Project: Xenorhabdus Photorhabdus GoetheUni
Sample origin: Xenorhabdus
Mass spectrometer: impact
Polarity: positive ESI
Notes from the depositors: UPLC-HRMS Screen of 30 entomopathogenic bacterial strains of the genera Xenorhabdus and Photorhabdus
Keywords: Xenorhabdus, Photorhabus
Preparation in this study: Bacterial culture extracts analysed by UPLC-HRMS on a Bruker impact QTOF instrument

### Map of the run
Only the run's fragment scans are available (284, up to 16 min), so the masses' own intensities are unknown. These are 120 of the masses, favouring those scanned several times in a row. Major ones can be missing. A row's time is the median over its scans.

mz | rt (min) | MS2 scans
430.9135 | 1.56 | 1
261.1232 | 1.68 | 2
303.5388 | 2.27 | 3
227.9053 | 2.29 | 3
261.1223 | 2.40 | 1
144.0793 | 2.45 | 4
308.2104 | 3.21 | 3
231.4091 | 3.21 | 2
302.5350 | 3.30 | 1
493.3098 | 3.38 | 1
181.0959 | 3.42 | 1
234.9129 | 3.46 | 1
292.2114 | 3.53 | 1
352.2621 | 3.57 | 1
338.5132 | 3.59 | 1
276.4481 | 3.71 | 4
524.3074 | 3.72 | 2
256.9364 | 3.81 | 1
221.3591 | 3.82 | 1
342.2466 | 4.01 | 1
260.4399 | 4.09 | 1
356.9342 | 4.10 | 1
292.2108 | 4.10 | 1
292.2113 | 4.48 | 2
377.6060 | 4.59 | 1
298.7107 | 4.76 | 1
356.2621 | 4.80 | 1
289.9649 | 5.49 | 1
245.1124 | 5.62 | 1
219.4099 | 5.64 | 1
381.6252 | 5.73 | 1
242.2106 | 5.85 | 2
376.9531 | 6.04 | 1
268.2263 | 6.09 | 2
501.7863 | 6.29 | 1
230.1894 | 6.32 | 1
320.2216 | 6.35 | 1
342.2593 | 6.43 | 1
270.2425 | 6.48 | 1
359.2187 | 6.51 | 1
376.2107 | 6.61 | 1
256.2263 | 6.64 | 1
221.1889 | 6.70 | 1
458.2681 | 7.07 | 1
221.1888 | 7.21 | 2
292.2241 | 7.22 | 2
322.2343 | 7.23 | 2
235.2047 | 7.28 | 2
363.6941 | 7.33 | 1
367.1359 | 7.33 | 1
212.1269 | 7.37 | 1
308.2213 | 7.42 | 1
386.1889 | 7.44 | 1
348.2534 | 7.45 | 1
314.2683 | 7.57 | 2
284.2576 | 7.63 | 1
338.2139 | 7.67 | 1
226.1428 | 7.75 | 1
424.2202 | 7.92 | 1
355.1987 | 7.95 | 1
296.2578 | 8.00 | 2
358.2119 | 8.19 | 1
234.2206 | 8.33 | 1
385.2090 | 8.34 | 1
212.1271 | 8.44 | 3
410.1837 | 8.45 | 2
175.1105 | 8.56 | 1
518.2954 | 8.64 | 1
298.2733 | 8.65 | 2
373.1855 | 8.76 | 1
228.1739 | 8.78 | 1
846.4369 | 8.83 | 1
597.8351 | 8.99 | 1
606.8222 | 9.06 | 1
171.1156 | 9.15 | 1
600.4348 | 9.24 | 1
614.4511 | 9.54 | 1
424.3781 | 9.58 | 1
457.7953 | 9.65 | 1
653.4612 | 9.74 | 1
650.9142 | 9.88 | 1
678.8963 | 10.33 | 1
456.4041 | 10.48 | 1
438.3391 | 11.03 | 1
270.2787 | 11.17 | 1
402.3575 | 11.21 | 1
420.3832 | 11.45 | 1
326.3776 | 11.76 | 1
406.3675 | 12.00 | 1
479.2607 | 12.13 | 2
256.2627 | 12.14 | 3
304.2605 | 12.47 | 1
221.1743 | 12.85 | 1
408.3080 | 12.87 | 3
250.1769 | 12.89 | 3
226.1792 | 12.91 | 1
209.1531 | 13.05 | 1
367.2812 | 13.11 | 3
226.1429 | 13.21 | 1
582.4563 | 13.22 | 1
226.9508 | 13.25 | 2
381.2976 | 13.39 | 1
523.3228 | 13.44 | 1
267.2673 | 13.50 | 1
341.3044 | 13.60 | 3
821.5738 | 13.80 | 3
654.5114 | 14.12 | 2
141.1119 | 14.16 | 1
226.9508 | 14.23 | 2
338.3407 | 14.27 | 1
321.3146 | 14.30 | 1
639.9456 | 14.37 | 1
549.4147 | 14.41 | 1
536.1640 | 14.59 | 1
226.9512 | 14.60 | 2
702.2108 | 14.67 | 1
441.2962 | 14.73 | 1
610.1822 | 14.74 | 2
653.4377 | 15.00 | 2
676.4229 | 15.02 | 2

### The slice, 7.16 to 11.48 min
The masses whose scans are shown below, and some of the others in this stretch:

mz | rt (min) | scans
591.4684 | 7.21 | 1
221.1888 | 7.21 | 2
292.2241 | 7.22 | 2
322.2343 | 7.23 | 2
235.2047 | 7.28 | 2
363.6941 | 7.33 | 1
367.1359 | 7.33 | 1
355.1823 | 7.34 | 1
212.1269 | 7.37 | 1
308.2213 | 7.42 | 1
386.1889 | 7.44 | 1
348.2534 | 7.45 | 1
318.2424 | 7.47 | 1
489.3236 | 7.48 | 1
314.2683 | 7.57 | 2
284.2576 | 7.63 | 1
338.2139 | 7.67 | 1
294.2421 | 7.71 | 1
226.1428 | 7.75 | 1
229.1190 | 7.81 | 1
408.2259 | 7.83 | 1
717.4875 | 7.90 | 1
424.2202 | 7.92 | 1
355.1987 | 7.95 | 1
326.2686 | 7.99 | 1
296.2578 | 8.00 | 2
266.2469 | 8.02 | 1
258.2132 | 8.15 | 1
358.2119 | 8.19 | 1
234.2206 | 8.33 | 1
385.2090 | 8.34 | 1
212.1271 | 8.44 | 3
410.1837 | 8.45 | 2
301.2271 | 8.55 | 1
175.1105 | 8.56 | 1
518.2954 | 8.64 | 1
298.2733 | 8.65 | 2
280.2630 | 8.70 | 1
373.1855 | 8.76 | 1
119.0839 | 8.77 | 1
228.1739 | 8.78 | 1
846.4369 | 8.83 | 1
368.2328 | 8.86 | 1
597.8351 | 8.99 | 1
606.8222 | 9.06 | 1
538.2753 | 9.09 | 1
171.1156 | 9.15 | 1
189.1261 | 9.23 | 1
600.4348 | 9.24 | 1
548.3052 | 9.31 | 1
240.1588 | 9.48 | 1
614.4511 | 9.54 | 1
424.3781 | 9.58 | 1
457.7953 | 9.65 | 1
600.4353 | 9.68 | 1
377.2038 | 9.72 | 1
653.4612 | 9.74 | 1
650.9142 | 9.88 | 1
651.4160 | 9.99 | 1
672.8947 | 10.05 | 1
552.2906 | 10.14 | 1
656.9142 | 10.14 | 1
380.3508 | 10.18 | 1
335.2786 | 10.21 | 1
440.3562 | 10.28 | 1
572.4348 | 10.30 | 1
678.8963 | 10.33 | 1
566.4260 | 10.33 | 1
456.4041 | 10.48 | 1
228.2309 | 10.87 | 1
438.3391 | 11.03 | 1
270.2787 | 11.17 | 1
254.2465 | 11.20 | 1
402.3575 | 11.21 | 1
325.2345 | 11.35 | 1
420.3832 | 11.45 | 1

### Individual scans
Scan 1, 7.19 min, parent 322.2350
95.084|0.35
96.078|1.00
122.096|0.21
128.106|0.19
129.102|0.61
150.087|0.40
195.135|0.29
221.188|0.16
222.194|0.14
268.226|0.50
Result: Ion formula probably C19H32NO3+. This scan alone may not settle the call. Confidence 0.69.
Fragment ions: 268.226: C16H30NO2+; 221.188: C15H25O+; 195.135: C12H19O2+; 128.106: C7H14NO+; 122.096: C8H12N+; 96.078: C6H10N+; 95.084: C7H11+

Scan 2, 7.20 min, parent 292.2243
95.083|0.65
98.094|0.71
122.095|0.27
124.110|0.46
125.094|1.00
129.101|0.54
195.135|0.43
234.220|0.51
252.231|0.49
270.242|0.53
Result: Ion formula probably C16H31NNaO2+. Another ion of the same compound would help confirm this. Confidence 0.63.
Fragment ions: 252.231: C16H30NO+; 234.220: C16H28N+; 122.095: C8H12N+; 98.094: C6H12N+

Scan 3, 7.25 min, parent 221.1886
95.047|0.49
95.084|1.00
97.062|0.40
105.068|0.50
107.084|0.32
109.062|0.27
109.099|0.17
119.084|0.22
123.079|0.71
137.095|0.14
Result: Composition C15H25O+; not identified further. Confidence 1.00.
Fragment ions: 137.095: C9H13O+; 123.079: C8H11O+; 119.084: C9H11+; 109.099: C8H13+; 109.062: C7H9O+; 107.084: C8H11+; 105.068: C8H9+; 97.062: C6H9O+; 95.084: C7H11+; 95.047: C6H7O+

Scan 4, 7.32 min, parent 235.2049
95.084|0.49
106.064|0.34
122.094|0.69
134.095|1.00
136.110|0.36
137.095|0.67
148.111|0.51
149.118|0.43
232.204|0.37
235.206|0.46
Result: No formula scored well. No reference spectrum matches.

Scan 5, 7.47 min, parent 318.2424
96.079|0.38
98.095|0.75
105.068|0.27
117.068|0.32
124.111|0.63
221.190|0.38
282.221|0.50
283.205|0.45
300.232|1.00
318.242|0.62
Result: Likely formula C20H31NO2 ([M+H]+, ion C20H32NO2+). Confidence 0.72.
Fragment ions: 318.242: C20H32NO2+ precursor; 300.232: C20H30NO+; 283.205: C20H27O+; 282.221: C20H28N+; 221.190: C15H25O+; 124.111: C8H14N+; 117.068: C9H9+; 105.068: C8H9+; 98.095: C6H12N+; 96.079: C6H10N+

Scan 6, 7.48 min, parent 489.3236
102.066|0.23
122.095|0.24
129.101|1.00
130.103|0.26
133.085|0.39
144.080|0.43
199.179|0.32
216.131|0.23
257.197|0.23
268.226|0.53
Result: No formula scored well. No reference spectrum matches.

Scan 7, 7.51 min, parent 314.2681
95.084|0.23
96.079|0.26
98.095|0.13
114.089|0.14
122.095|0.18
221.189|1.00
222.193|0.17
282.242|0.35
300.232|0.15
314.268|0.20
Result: Likely formula C18H35NO3 ([M+H]+, ion C18H36NO3+). Confidence 0.97.
Fragment ions: 314.268: C18H36NO3+ precursor; 282.242: C17H32NO2+; 221.189: C15H25O+; 122.095: C8H12N+; 114.089: C6H12NO+; 98.095: C6H12N+; 96.079: C6H10N+; 95.084: C7H11+

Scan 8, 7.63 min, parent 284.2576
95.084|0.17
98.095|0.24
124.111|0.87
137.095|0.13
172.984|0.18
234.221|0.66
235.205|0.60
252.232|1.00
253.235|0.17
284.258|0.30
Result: Likely formula C17H33NO2 ([M+H]+, ion C17H34NO2+). Confidence 0.95.
Fragment ions: 284.258: C17H34NO2+ precursor; 252.232: C16H30NO+; 235.205: C16H27O+; 234.221: C16H28N+; 137.095: C9H13O+; 124.111: C8H14N+; 98.095: C6H12N+; 95.084: C7H11+

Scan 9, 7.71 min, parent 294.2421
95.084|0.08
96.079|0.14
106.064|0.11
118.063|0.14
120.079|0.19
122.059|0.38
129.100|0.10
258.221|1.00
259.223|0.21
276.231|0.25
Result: Likely formula C18H31NO2 ([M+H]+, ion C18H32NO2+). Confidence 0.80.
Fragment ions: 276.231: C18H30NO+; 258.221: C18H28N+; 122.059: C7H8NO+; 120.079: C8H10N+; 118.063: C8H8N+; 106.064: C7H8N+; 96.079: C6H10N+; 95.084: C7H11+

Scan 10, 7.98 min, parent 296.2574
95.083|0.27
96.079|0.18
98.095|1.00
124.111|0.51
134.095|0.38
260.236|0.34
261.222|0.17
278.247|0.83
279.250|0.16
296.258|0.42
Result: Likely formula C18H33NO2 ([M+H]+, ion C18H34NO2+). Confidence 0.82.
Fragment ions: 296.258: C18H34NO2+ precursor; 278.247: C18H32NO+; 261.222: C18H29O+; 260.236: C18H30N+; 134.095: C9H12N+; 124.111: C8H14N+; 98.095: C6H12N+; 96.079: C6H10N+; 95.083: C7H11+

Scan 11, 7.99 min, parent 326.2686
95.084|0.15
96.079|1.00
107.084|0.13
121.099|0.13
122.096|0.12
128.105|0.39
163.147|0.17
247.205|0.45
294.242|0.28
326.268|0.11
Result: Likely formula C19H35NO3 ([M+H]+, ion C19H36NO3+). Confidence 0.82.
Fragment ions: 326.268: C19H36NO3+ precursor; 294.242: C18H32NO2+; 247.205: C17H27O+; 163.147: C12H19+; 128.105: C7H14NO+; 122.096: C8H12N+; 121.099: C9H13+; 107.084: C8H11+; 96.079: C6H10N+; 95.084: C7H11+

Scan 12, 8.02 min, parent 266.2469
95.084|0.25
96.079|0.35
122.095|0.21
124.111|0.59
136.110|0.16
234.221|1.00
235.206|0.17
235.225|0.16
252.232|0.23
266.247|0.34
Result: Composition C17H32NO+; not identified further. Confidence 0.98.
Fragment ions: 266.247: C17H32NO+ precursor; 252.232: C16H30NO+; 234.221: C16H28N+; 136.110: C9H14N+; 124.111: C8H14N+; 122.095: C8H12N+; 96.079: C6H10N+; 95.084: C7H11+

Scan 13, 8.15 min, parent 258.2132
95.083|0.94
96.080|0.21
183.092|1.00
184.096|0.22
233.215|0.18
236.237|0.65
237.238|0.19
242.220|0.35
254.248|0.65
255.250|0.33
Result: No formula scored well. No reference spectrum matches.

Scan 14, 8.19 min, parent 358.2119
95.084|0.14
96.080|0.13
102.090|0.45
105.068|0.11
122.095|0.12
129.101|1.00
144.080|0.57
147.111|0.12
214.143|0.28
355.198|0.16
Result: Candidate ion formulas, none certain: C20H28N3O3+ 0.58; C17H32N3O3S+ 0.26. Top candidate: [M+H]+ of C20H27N3O3. Assuming C20H28N3O3+: fragments: 214.143 C11H20NO3+, 147.111 C6H15N2O2+, 144.080 C10H10N+, 122.095 C8H12N+, 105.068 C8H9+, 102.090 C5H12NO+, 96.080 C6H10N+, 95.084 C7H11+. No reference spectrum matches.

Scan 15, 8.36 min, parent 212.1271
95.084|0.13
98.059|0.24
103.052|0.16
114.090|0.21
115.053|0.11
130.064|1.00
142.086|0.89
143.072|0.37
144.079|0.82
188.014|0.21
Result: Ion formula probably C11H18NO3+. Confidence 0.61.
Fragment ions: 144.079: C10H10N+; 142.086: C7H12NO2+; 130.064: C9H8N+; 115.053: C9H7+; 114.090: C6H12NO+; 103.052: C8H7+; 98.059: C5H8NO+; 95.084: C7H11+

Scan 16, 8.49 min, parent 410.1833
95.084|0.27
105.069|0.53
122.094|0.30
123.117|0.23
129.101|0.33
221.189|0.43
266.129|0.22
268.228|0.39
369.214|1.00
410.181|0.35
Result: Fragments with one fitting formula: 123.117 C9H15+. No formula scored well. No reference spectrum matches.

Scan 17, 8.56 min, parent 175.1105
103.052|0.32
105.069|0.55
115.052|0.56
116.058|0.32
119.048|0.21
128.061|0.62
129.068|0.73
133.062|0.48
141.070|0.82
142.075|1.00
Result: Composition C12H15O+; not identified further. Confidence 1.00.
Fragment ions: 141.070: C11H9+; 133.062: C9H9O+; 129.068: C10H9+; 119.048: C8H7O+; 115.052: C9H7+; 105.069: C8H9+; 103.052: C8H7+

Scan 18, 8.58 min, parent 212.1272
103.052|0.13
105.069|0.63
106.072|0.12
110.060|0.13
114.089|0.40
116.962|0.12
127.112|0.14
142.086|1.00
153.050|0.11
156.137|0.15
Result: Ion formula probably C11H18NO3+. Confidence 0.82.
Fragment ions: 156.137: C9H18NO+; 142.086: C7H12NO2+; 127.112: C8H15O+; 114.089: C6H12NO+; 110.060: C6H8NO+; 105.069: C8H9+; 103.052: C8H7+

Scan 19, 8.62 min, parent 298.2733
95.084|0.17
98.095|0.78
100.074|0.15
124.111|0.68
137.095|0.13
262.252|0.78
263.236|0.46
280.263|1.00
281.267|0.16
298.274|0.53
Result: Likely formula C18H35NO2 ([M+H]+, ion C18H36NO2+). Confidence 0.96.
Fragment ions: 298.274: C18H36NO2+ precursor; 280.263: C18H34NO+; 263.236: C18H31O+; 262.252: C18H32N+; 137.095: C9H13O+; 124.111: C8H14N+; 100.074: C5H10NO+; 98.095: C6H12N+; 95.084: C7H11+
Structure candidates for C18H35NO2 [M+H]+, most likely first: Streptoaminal-9n, CCCCCCCCCC1CC(O)CC2(CCCCN2)O1: 7%; Streptoaminal-9i, CC(C)CCCCCCC1CC(O)CC2(CCCCN2)O1: 5%; none of these: 88%

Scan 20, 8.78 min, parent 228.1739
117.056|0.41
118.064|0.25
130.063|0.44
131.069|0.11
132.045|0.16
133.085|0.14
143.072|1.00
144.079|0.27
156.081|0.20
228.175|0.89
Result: Ion formula probably C16H22N+. Confidence 0.82.
Fragment ions: 228.175: C16H22N+ precursor; 156.081: C11H10N+; 144.079: C10H10N+; 130.063: C9H8N+; 118.064: C8H8N+
Structure candidates for C16H21N [M+H]+, most likely first: 3-[(Z)-oct-5-enyl]-1H-indole, CCC=CCCCCc1c[nH]c2ccccc12: 14%; none of these: 86%

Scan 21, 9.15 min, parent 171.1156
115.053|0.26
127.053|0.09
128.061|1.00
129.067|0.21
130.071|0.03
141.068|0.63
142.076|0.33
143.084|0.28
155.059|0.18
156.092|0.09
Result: Composition C13H15+; not identified further. Confidence 1.00.
Fragment ions: 143.084: C11H11+; 141.068: C11H9+; 129.067: C10H9+; 127.053: C10H7+; 115.053: C9H7+

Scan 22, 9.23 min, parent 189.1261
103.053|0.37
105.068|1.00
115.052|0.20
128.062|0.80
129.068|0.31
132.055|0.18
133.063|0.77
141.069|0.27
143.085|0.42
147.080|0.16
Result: Composition C13H17O+; not identified further. Confidence 0.99.
Fragment ions: 147.080: C10H11O+; 143.085: C11H11+; 141.069: C11H9+; 133.063: C9H9O+; 115.052: C9H7+; 105.068: C8H9+; 103.053: C8H7+

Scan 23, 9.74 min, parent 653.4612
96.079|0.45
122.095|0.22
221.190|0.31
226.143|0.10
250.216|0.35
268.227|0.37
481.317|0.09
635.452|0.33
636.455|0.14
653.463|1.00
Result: Mass differences fit H2O to 635.452. Candidate ion formulas, none certain: C38H61N4O5+ 0.15. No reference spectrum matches.

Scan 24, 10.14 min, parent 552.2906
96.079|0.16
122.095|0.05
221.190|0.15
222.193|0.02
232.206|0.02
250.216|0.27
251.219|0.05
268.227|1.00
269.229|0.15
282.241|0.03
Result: Candidate ion formulas, none certain: C30H43NNaO7+ 0.14. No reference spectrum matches.

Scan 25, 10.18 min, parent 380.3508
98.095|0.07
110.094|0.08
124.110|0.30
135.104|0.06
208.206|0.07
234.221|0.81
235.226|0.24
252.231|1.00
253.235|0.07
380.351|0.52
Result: Ion formula probably C24H46NO2+. Confidence 0.79.
Fragment ions: 380.351: C24H46NO2+ precursor; 252.231: C16H30NO+; 234.221: C16H28N+; 208.206: C14H26N+; 124.110: C8H14N+; 110.094: C7H12N+; 98.095: C6H12N+

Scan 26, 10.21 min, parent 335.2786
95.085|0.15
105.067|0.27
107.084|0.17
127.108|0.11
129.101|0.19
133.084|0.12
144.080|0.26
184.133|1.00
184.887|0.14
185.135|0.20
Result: No formula scored well. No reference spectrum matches.

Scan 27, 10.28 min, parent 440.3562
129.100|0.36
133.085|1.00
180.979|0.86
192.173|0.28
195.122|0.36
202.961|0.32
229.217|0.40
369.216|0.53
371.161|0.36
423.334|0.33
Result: Ion formula probably C22H50NO7+.

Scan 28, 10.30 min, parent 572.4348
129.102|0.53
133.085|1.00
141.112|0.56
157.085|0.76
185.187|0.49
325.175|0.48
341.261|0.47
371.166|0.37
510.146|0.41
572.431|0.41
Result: Ion formula probably C28H62NO10+. This scan alone may not settle the call. Some main peaks are unassigned, so the spectrum may be mixed.

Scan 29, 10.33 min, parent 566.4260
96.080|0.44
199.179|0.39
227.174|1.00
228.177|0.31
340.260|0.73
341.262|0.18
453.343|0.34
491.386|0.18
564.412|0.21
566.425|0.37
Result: Likely formula C30H55N5O5 ([M+H]+, ion C30H56N5O5+). Confidence 0.72. Class: Carboxylic acids and derivatives. This scan alone may not settle the call.
Fragment ions: 566.425: C30H56N5O5+ precursor; 491.386: C28H51N4O3+; 340.260: C18H34N3O3+; 227.174: C12H23N2O2+; 199.179: C11H23N2O+; 96.080: C6H10N+

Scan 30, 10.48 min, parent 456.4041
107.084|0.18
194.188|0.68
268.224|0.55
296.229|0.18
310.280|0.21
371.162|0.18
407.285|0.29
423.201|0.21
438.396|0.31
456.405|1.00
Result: Ion formula probably C27H54NO4+.

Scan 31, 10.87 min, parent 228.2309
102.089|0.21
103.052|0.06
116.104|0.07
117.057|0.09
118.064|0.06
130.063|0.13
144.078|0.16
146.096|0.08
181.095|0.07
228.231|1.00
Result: Ion formula probably C14H30NO+. This scan alone may not settle the call.

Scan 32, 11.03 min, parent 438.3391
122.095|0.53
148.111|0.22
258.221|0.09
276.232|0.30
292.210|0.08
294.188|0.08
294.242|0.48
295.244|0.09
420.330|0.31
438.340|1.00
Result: Mass differences fit H2O to 420.330. Candidate ion formulas, none certain: C26H48NO2S+ 0.81. Top candidate: [M+H]+ of C26H47NO2S. Assuming C26H48NO2S+: peaks explained: 420.330 C26H46NOS+, 294.242 C18H32NO2+, 294.188 C17H28NOS+, 292.210 C18H30NS+, 148.111 C10H14N+, 122.095 C8H12N+. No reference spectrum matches.

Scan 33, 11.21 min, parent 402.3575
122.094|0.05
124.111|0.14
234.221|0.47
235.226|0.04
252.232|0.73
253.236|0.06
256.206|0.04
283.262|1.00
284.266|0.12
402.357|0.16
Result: Composition C23H48NO4+; not identified further. This scan alone may not settle the call.

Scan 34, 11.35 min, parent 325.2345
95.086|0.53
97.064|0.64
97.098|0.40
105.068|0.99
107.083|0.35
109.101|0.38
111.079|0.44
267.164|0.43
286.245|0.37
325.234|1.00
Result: Ion formula probably C17H34NaO4+. Another ion of the same compound would help confirm this.

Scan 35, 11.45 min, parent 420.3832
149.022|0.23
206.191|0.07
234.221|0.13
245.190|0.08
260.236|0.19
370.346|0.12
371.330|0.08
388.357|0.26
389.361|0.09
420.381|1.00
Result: Mass differences fit CH4O to 388.357. No formula scored well. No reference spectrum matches.

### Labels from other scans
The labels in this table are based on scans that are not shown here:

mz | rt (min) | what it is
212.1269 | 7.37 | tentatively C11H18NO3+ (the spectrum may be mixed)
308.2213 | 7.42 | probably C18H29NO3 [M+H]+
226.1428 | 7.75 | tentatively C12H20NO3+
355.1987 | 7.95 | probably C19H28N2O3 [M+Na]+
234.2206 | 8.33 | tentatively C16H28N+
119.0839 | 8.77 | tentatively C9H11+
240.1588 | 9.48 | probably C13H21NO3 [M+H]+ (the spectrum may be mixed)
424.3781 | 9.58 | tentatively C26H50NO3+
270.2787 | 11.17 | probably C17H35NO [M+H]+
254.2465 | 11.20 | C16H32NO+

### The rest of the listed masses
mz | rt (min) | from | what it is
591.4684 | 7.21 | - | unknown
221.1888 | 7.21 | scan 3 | C15H25O+
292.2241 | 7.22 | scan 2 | tentatively C16H31NNaO2+
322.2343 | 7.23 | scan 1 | tentatively C19H32NO3+
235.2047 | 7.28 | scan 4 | unknown
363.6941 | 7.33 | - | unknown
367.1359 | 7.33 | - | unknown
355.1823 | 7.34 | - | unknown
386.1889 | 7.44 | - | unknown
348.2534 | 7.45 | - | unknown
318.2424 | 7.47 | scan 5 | probably C20H31NO2 [M+H]+
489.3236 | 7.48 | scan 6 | unknown
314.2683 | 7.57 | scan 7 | probably C18H35NO3 [M+H]+
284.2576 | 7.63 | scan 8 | probably C17H33NO2 [M+H]+
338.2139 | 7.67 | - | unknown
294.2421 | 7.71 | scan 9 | probably C18H31NO2 [M+H]+
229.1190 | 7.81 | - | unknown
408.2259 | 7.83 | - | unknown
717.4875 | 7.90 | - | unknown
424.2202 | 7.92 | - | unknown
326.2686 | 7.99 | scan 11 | probably C19H35NO3 [M+H]+
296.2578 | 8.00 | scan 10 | probably C18H33NO2 [M+H]+
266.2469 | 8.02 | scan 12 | C17H32NO+
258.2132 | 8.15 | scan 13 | unknown
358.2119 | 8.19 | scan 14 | unknown
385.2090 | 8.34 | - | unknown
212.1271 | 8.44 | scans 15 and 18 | tentatively C11H18NO3+
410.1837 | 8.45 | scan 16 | unknown
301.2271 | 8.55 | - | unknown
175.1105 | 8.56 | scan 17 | C12H15O+
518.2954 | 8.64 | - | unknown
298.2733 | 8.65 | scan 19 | probably C18H35NO2 [M+H]+
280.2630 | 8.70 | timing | probably [M+H-H2O]+ of the molecule that gives 298.2733 (C18H35NO2)
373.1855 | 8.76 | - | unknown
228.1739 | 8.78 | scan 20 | tentatively C16H22N+
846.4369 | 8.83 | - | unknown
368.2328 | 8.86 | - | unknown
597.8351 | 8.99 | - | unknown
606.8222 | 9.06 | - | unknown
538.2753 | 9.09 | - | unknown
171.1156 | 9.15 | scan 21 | C13H15+
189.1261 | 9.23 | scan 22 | C13H17O+
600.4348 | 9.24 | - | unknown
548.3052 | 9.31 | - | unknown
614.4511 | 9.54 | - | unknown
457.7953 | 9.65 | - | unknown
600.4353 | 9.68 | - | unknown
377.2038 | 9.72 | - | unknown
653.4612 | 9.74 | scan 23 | unknown
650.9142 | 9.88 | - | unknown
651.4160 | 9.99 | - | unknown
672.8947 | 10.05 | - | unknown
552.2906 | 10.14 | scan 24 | unknown
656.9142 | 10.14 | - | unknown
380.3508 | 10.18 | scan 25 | tentatively C24H46NO2+
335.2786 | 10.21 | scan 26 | unknown
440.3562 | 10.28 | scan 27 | tentatively C22H50NO7+
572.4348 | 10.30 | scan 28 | tentatively C28H62NO10+ (the spectrum may be mixed)
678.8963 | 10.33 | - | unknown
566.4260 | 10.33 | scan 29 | probably C30H55N5O5 [M+H]+
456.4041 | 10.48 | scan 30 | tentatively C27H54NO4+
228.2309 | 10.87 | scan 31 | tentatively C14H30NO+
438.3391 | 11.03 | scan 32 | unknown
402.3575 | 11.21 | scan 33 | probably C23H48NO4+
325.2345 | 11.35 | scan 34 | tentatively C17H34NaO4+
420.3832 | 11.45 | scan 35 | unknown

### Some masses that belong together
- At 8.65 min, 2 masses probably come from one molecule, C18H35NO2: 298.2733 [M+H]+ and 280.2630 [M+H-H2O]+.